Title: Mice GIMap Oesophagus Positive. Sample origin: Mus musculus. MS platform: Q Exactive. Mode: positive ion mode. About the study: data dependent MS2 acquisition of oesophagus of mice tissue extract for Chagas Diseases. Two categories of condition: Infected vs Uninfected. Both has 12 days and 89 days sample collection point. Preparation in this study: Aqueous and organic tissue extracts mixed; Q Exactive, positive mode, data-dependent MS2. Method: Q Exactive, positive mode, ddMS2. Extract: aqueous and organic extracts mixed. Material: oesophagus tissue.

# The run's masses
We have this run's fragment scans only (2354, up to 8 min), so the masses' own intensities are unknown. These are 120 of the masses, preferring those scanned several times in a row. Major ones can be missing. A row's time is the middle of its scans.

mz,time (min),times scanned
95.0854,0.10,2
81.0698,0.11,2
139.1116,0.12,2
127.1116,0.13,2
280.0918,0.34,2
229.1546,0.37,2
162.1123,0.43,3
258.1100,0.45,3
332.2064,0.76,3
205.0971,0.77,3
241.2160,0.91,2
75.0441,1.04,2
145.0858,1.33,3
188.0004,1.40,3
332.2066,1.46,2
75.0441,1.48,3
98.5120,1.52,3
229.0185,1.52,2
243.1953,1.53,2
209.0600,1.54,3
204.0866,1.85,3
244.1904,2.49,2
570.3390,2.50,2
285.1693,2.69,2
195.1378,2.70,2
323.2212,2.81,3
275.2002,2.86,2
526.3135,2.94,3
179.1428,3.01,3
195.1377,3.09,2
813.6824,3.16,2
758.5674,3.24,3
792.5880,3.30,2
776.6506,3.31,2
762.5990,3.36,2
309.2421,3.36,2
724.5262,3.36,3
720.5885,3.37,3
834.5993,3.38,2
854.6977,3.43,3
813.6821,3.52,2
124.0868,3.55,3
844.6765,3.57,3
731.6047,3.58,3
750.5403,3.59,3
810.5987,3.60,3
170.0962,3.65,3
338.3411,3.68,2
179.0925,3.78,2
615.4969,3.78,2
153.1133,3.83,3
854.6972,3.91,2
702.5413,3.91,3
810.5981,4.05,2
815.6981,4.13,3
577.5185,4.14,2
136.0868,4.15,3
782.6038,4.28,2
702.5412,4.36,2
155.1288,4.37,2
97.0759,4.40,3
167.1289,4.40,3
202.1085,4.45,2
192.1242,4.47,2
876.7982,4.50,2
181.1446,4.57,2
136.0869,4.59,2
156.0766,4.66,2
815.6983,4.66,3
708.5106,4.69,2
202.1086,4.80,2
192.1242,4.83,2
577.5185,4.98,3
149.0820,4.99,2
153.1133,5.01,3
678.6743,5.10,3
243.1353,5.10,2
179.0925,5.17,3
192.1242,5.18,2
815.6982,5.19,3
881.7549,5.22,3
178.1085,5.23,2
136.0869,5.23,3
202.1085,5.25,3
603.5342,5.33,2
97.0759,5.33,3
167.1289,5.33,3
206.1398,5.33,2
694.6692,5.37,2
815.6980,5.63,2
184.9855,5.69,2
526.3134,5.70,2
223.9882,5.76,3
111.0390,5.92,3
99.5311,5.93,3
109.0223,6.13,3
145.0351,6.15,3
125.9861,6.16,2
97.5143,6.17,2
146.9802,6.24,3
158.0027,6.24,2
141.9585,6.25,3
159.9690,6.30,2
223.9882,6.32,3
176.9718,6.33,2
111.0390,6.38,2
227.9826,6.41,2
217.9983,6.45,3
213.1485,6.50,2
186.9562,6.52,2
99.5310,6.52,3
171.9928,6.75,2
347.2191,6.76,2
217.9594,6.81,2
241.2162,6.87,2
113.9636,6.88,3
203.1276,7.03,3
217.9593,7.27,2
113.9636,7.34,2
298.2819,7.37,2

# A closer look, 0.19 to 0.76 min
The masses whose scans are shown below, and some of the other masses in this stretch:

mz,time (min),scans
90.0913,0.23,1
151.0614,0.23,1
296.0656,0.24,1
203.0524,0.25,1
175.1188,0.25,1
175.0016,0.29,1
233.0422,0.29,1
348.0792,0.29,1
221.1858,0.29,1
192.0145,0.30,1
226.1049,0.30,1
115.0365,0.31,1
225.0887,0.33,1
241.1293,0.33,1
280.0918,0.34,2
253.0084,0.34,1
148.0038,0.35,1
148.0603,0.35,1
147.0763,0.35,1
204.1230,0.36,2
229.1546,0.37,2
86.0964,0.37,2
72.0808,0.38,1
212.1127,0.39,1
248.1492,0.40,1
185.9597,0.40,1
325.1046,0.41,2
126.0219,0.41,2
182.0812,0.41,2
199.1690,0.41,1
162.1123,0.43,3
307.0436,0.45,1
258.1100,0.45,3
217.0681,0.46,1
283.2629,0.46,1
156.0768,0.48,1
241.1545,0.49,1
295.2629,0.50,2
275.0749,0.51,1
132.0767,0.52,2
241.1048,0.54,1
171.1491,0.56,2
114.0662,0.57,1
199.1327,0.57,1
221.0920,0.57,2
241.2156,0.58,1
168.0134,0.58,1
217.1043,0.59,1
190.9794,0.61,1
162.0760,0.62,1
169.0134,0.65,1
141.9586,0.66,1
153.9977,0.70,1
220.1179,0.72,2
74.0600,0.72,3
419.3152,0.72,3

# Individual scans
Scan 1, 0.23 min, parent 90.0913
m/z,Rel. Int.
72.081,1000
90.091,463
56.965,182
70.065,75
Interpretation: [M+H]+ of C4H11NO; a weak lead is Dimethylethanolamine, CN(C)CCO or something close to it. (p = 0.51). Class: Organonitrogen compounds.
Fragment ions: 90.091 C4H12NO+ (precursor); 72.081 C4H10N+
Chance of each structure for C4H11NO [M+H]+: Dimethylethanolamine, CN(C)CCO: 0.49; other: 0.51

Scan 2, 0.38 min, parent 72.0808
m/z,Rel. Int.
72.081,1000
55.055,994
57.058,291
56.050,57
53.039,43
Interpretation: The ion is C4H10N+. May be an in-source fragment. (p = 1.00).
Fragment ions: 72.081 C4H10N+ (precursor); 56.050 C3H6N+; 55.055 C4H7+

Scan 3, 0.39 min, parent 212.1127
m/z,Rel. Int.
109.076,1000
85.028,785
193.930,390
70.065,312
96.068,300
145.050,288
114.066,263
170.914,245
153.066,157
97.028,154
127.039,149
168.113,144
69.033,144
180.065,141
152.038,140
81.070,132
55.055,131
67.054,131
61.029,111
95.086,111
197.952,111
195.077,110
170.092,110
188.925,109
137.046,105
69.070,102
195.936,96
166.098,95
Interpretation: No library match. No formula scored well. By mass alone: 170.092 C7H12N3O2+, 168.113 C8H14N3O+, 153.066 C7H9N2O2+, 137.046 C5H5N4O+, 114.066 C4H8N3O+, 109.076 C6H9N2+, 61.029 C2H5O2+.

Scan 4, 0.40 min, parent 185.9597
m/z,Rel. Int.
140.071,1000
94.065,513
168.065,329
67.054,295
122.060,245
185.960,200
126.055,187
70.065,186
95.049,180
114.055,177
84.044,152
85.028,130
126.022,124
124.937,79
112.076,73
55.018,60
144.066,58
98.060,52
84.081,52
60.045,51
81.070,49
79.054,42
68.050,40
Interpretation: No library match. No formula scored well.

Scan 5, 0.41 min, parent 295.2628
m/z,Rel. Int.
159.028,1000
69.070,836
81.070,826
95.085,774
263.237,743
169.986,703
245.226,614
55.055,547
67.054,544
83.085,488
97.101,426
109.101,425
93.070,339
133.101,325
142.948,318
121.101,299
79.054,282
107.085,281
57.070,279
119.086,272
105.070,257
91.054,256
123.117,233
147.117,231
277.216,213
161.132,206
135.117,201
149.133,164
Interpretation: The ion is C19H35O2+. (p = 1.00). Class: Fatty Acyls.
Fragment ions: 263.237 C18H31O+; 245.226 C18H29+; 161.132 C12H17+; 149.133 C11H17+; 147.117 C11H15+; 135.117 C10H15+; 133.101 C10H13+; 123.117 C9H15+; 119.086 C9H11+; 109.101 C8H13+; 107.085 C8H11+; 105.070 C8H9+; 97.101 C7H13+; 95.085 C7H11+; 93.070 C7H9+; 91.054 C7H7+; 83.085 C6H11+; 81.070 C6H9+; 79.054 C6H7+; 69.070 C5H9+; 67.054 C5H7+; 57.070 C4H9+; 55.055 C4H7+

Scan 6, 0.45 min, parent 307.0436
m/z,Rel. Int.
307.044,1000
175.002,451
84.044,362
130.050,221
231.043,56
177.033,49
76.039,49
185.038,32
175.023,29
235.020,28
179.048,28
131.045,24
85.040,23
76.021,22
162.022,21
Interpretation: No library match. Candidate ion formulas, none certain: C8H12N4O7P+, score 0.43. Losses from the precursor: C5H8O4 to 175.002. By mass alone: 130.050 C5H8NO3+, 85.040 C3H5N2O+, 84.044 C4H6NO+, 76.039 C2H6NO2+.

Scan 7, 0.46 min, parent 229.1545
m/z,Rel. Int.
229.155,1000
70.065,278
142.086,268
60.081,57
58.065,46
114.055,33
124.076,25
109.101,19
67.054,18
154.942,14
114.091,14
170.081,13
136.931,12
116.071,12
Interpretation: Tentatively Tmap, CC(C(=O)N1CCCC1C(=O)[O-])[N+](C)(C)C (C11H21N2O3, [M]+). (p = 0.69). Class: Carboxylic acids and derivatives.
Fragment ions: 229.155 C11H21N2O3+ (precursor); 170.081 C8H12NO3+; 142.086 C7H12NO2+; 124.076 C7H10NO+; 116.071 C5H10NO2+; 114.091 C6H12NO+; 114.055 C5H8NO2+; 109.101 C8H13+; 70.065 C4H8N+; 67.054 C5H7+; 60.081 C3H10N+; 58.065 C3H8N+
Chance of each structure for C11H20N2O3 [M]+: Tmap, CC(C(=O)N1CCCC1C(=O)[O-])[N+](C)(C)C: 0.69; other: 0.31

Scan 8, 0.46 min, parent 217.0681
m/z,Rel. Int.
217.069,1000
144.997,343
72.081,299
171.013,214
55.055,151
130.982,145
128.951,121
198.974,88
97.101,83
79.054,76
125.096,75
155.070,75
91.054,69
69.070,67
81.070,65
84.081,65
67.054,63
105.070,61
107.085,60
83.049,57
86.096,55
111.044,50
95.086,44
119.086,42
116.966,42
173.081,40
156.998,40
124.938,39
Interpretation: Likely inorganic or metal-containing ion. A better scan would help confirm this. (p = 0.78)

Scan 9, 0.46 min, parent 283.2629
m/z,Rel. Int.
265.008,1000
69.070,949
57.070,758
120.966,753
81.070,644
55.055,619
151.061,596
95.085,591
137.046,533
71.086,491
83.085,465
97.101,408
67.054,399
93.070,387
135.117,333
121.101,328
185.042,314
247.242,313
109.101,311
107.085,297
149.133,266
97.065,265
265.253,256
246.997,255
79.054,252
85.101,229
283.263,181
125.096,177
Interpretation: The ion is C18H35O2+. (p = 1.00). Class: Fatty Acyls.
Fragment ions: 283.263 C18H35O2+ (precursor); 265.253 C18H33O+; 247.242 C18H31+; 149.133 C11H17+; 135.117 C10H15+; 125.096 C8H13O+; 109.101 C8H13+; 107.085 C8H11+; 97.101 C7H13+; 97.065 C6H9O+; 95.085 C7H11+; 93.070 C7H9+; 85.101 C6H13+; 83.085 C6H11+; 81.070 C6H9+; 79.054 C6H7+; 71.086 C5H11+; 69.070 C5H9+; 67.054 C5H7+; 57.070 C4H9+; 55.055 C4H7+

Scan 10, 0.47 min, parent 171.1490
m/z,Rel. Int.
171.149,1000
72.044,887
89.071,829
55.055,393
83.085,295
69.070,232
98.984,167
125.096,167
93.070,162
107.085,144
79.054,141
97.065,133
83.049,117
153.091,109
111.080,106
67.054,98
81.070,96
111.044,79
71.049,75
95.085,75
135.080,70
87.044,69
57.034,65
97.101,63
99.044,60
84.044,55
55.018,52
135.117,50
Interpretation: Tentatively 3-Cyclohexyl-1,1-dimethylurea, CN(C)C(=O)NC1CCCCC1 (C9H18N2O, [M+H]+). (p = 0.55).
Fragment ions: 171.149 C9H19N2O+ (precursor); 125.096 C8H13O+; 111.080 C7H11O+; 107.085 C8H11+; 97.101 C7H13+; 97.065 C6H9O+; 95.085 C7H11+; 93.070 C7H9+; 89.071 C3H9N2O+; 84.044 C4H6NO+; 83.085 C6H11+; 83.049 C5H7O+; 81.070 C6H9+; 79.054 C6H7+; 72.044 C3H6NO+; 71.049 C4H7O+; 69.070 C5H9+; 67.054 C5H7+; 57.034 C3H5O+; 55.055 C4H7+; 55.018 C3H3O+
Chance of each structure for C9H18N2O [M+H]+: 3-Cyclohexyl-1,1-dimethylurea, CN(C)C(=O)NC1CCCCC1: 0.55; N,N,4,4,6-pentamethyl-5,6-dihydro-1,3-oxazin-2-amine, CC1CC(C)(C)N=C(N(C)C)O1: 0.04; other: 0.41

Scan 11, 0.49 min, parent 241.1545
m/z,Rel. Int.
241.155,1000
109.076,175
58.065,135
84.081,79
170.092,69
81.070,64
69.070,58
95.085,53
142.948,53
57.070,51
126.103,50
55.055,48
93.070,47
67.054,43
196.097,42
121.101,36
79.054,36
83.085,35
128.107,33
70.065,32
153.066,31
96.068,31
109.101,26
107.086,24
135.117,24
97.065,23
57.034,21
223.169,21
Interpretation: Ion formula probably C12H21N2O3+. A better scan would help confirm this. (p = 0.69).
Fragment ions: 241.155 C12H21N2O3+ (precursor); 196.097 C10H14NO3+; 153.066 C7H9N2O2+; 135.117 C10H15+; 128.107 C7H14NO+; 109.101 C8H13+; 109.076 C6H9N2+; 107.086 C8H11+; 97.065 C6H9O+; 95.085 C7H11+; 93.070 C7H9+; 84.081 C5H10N+; 83.085 C6H11+; 81.070 C6H9+; 79.054 C6H7+; 70.065 C4H8N+; 69.070 C5H9+; 67.054 C5H7+; 58.065 C3H8N+; 57.070 C4H9+; 57.034 C3H5O+; 55.055 C4H7+
Chance of each structure for C12H17NO3 [M+NH4]+: Ethamivan, CCN(CC)C(=O)c1ccc(O)c(OC)c1: 0.27; other: 0.73

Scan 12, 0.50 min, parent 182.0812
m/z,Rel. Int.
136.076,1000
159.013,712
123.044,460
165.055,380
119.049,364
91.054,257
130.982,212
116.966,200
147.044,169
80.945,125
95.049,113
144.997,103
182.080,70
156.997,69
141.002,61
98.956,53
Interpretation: [M+H]+ of C9H11NO3, probably Tyrosine, NC(Cc1ccc(O)cc1)C(=O)O. (p = 0.87). Class: Carboxylic acids and derivatives.
Fragment ions: 182.080 C9H12NO3+ (precursor); 165.055 C9H9O3+; 147.044 C9H7O2+; 136.076 C8H10NO+ tyrosine immonium; 123.044 C7H7O2+; 119.049 C8H7O+; 95.049 C6H7O+ (*c1ccc(O)cc1); 91.054 C7H7+ benzyl/tropylium
Chance of each structure for C9H11NO3 [M+H]+: Tyrosine, NC(Cc1ccc(O)cc1)C(=O)O: 0.87; other: 0.13

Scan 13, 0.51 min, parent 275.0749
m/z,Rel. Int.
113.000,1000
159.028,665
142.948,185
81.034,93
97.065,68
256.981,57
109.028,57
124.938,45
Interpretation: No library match. No formula scored well. By mass alone: 109.028 C6H5O2+, 97.065 C6H9O+, 81.034 C5H5O+.

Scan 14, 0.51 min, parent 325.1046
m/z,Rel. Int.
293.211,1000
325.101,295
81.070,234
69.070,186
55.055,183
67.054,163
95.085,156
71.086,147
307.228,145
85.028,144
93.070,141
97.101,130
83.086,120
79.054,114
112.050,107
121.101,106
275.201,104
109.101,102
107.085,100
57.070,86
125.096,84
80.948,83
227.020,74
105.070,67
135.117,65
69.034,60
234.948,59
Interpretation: Ion formula probably C14H22KO6+. Another ion of the same compound would help confirm this. (p = 0.55).
Fragment ions: 325.101 C14H22KO6+ (precursor); 135.117 C10H15+; 125.096 C8H13O+; 109.101 C8H13+; 107.085 C8H11+; 105.070 C8H9+; 97.101 C7H13+; 95.085 C7H11+; 93.070 C7H9+; 85.028 C4H5O2+; 83.086 C6H11+; 81.070 C6H9+; 79.054 C6H7+; 71.086 C5H11+; 69.070 C5H9+; 69.034 C4H5O+; 67.054 C5H7+; 57.070 C4H9+; 55.055 C4H7+

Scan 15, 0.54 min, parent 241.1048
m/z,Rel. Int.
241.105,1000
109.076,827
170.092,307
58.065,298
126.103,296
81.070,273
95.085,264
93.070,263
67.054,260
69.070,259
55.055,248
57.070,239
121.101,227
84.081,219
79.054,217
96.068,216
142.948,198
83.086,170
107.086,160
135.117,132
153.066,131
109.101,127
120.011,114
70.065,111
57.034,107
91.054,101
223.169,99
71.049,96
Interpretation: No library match. No formula scored well. By mass alone: 170.092 C7H12N3O2+, 126.103 C6H12N3+, 109.101 C8H13+, 109.076 C6H9N2+, 95.085 C7H11+, 91.054 C7H7+, 84.081 C5H10N+, 83.086 C6H11+, 81.070 C6H9+, 79.054 C6H7+, 71.049 C4H7O+, 70.065 C4H8N+, 69.070 C5H9+, 67.054 C5H7+, 58.065 C3H8N+, 57.070 C4H9+, 57.034 C3H5O+, 55.055 C4H7+.

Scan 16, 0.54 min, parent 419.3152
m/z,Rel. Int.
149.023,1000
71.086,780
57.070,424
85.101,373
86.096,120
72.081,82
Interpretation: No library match. No formula scored well. By mass alone: 86.096 C5H12N+, 85.101 C6H13+, 72.081 C4H10N+, 71.086 C5H11+, 57.070 C4H9+.

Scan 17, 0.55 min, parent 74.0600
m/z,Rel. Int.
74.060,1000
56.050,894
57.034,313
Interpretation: C3H8NO+; most likely C3H7NO as [M+H]+. No structure assigned. (p = 0.92).
Fragment ions: 74.060 C3H8NO+ (precursor); 57.034 C3H5O+; 56.050 C3H6N+
Chance of each structure for C3H7NO [M+H]+: Aminoacetone, CC(=O)CN: 0.32; other: 0.68

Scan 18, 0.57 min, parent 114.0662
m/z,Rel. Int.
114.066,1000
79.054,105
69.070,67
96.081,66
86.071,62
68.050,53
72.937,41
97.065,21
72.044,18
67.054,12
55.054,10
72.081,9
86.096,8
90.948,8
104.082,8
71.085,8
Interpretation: The ion is C4H8N3O+.

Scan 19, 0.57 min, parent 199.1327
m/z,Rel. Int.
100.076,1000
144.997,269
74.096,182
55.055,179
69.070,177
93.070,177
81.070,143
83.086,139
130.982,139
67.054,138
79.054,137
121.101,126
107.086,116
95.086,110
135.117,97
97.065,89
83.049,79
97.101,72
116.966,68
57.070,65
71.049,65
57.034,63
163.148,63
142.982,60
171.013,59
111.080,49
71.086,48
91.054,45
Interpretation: Ion formula probably C11H19O3+. Much of the strong signal is not assigned to this ion.

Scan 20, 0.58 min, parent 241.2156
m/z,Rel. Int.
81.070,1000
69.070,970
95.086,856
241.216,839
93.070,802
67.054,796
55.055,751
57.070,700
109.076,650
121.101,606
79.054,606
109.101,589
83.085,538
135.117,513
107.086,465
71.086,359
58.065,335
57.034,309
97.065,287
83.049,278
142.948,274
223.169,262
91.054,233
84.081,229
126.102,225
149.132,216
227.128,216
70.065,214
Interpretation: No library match. No formula scored well. By mass alone: 109.101 C8H13+, 97.065 C6H9O+, 95.086 C7H11+, 83.085 C6H11+, 83.049 C5H7O+, 81.070 C6H9+, 71.086 C5H11+, 69.070 C5H9+, 67.054 C5H7+, 57.070 C4H9+, 57.034 C3H5O+, 55.055 C4H7+.

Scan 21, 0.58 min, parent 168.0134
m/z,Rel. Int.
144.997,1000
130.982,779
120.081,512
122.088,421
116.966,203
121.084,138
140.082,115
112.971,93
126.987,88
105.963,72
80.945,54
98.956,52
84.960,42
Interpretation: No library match. No formula scored well.

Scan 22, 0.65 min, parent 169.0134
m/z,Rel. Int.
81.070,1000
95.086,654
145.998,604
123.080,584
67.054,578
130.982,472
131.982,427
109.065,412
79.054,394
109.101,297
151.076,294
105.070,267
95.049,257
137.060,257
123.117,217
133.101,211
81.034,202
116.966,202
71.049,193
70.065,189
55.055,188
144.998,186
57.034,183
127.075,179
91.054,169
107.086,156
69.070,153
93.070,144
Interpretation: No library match. No formula scored well. By mass alone: 81.034 C5H5O+.

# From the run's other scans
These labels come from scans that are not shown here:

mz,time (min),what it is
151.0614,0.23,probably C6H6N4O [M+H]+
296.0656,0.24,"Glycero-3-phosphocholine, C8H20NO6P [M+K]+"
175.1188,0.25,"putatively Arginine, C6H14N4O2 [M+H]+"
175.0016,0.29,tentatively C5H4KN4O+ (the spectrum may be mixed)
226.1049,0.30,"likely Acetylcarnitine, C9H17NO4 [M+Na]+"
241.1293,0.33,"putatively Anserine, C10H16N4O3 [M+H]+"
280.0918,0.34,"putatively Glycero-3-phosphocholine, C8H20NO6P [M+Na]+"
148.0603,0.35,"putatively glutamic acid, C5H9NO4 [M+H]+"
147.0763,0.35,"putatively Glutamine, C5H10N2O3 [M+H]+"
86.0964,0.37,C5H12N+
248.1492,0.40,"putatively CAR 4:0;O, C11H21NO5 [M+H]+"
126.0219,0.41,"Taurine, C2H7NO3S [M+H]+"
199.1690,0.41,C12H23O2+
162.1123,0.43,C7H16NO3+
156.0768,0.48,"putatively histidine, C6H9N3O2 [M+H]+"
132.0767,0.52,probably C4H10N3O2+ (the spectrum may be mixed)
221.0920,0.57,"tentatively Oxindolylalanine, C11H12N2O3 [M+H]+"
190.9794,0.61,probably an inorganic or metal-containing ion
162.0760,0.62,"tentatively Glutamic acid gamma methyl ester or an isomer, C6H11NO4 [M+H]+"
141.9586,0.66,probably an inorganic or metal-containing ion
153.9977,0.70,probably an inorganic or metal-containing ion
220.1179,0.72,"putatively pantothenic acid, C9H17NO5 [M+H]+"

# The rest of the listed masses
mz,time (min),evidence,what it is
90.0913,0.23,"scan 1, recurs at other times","tentatively Dimethylethanolamine or an isomer, C4H11NO [M+H]+ (perhaps background, or a peak's tail)"
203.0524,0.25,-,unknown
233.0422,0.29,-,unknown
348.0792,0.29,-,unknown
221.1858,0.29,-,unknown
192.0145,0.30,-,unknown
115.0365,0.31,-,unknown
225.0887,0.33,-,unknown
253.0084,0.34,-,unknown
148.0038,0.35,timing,probably [M+Na]+ of the molecule that gives 126.0219 (Taurine)
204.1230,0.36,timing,probably [M+H]+ of the molecule that gives 226.1049 (likely Acetylcarnitine)
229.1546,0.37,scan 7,"tentatively Tmap, C11H21N2O3 [M]+"
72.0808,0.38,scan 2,C4H10N+
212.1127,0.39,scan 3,unknown
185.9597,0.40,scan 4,unknown
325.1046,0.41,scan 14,tentatively C14H22KO6+
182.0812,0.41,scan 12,"likely Tyrosine, C9H11NO3 [M+H]+"
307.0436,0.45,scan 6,unknown
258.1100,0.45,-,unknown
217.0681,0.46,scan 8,probably an inorganic or metal-containing ion
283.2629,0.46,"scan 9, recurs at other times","C18H35O2+ (perhaps background, or a peak's tail)"
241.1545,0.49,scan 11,tentatively C12H21N2O3+
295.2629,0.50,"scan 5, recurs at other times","C19H35O2+ (perhaps background, or a peak's tail)"
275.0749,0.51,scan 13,unknown
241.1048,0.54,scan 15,unknown
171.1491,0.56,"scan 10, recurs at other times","tentatively 3-Cyclohexyl-1,1-dimethylurea, C9H18N2O [M+H]+ (perhaps background, or a peak's tail)"
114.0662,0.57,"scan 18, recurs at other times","probably C4H8N3O+ (perhaps background, or a peak's tail)"
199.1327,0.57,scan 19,tentatively C11H19O3+ (the spectrum may be mixed)
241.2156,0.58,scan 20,unknown
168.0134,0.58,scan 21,unknown
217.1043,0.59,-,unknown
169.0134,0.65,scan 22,unknown
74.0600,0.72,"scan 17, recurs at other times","probably C3H7NO [M+H]+ (perhaps background, or a peak's tail)"
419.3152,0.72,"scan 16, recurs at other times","unknown (perhaps background, or a peak's tail)"

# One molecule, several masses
- At 0.30 min, 2 masses probably come from one molecule, likely Acetylcarnitine (C9H17NO4): 226.1049 [M+Na]+ and 204.1230 [M+H]+.
- At 0.41 min, 2 masses probably come from one molecule, Taurine (C2H7NO3S): 126.0219 [M+H]+ and 148.0038 [M+Na]+.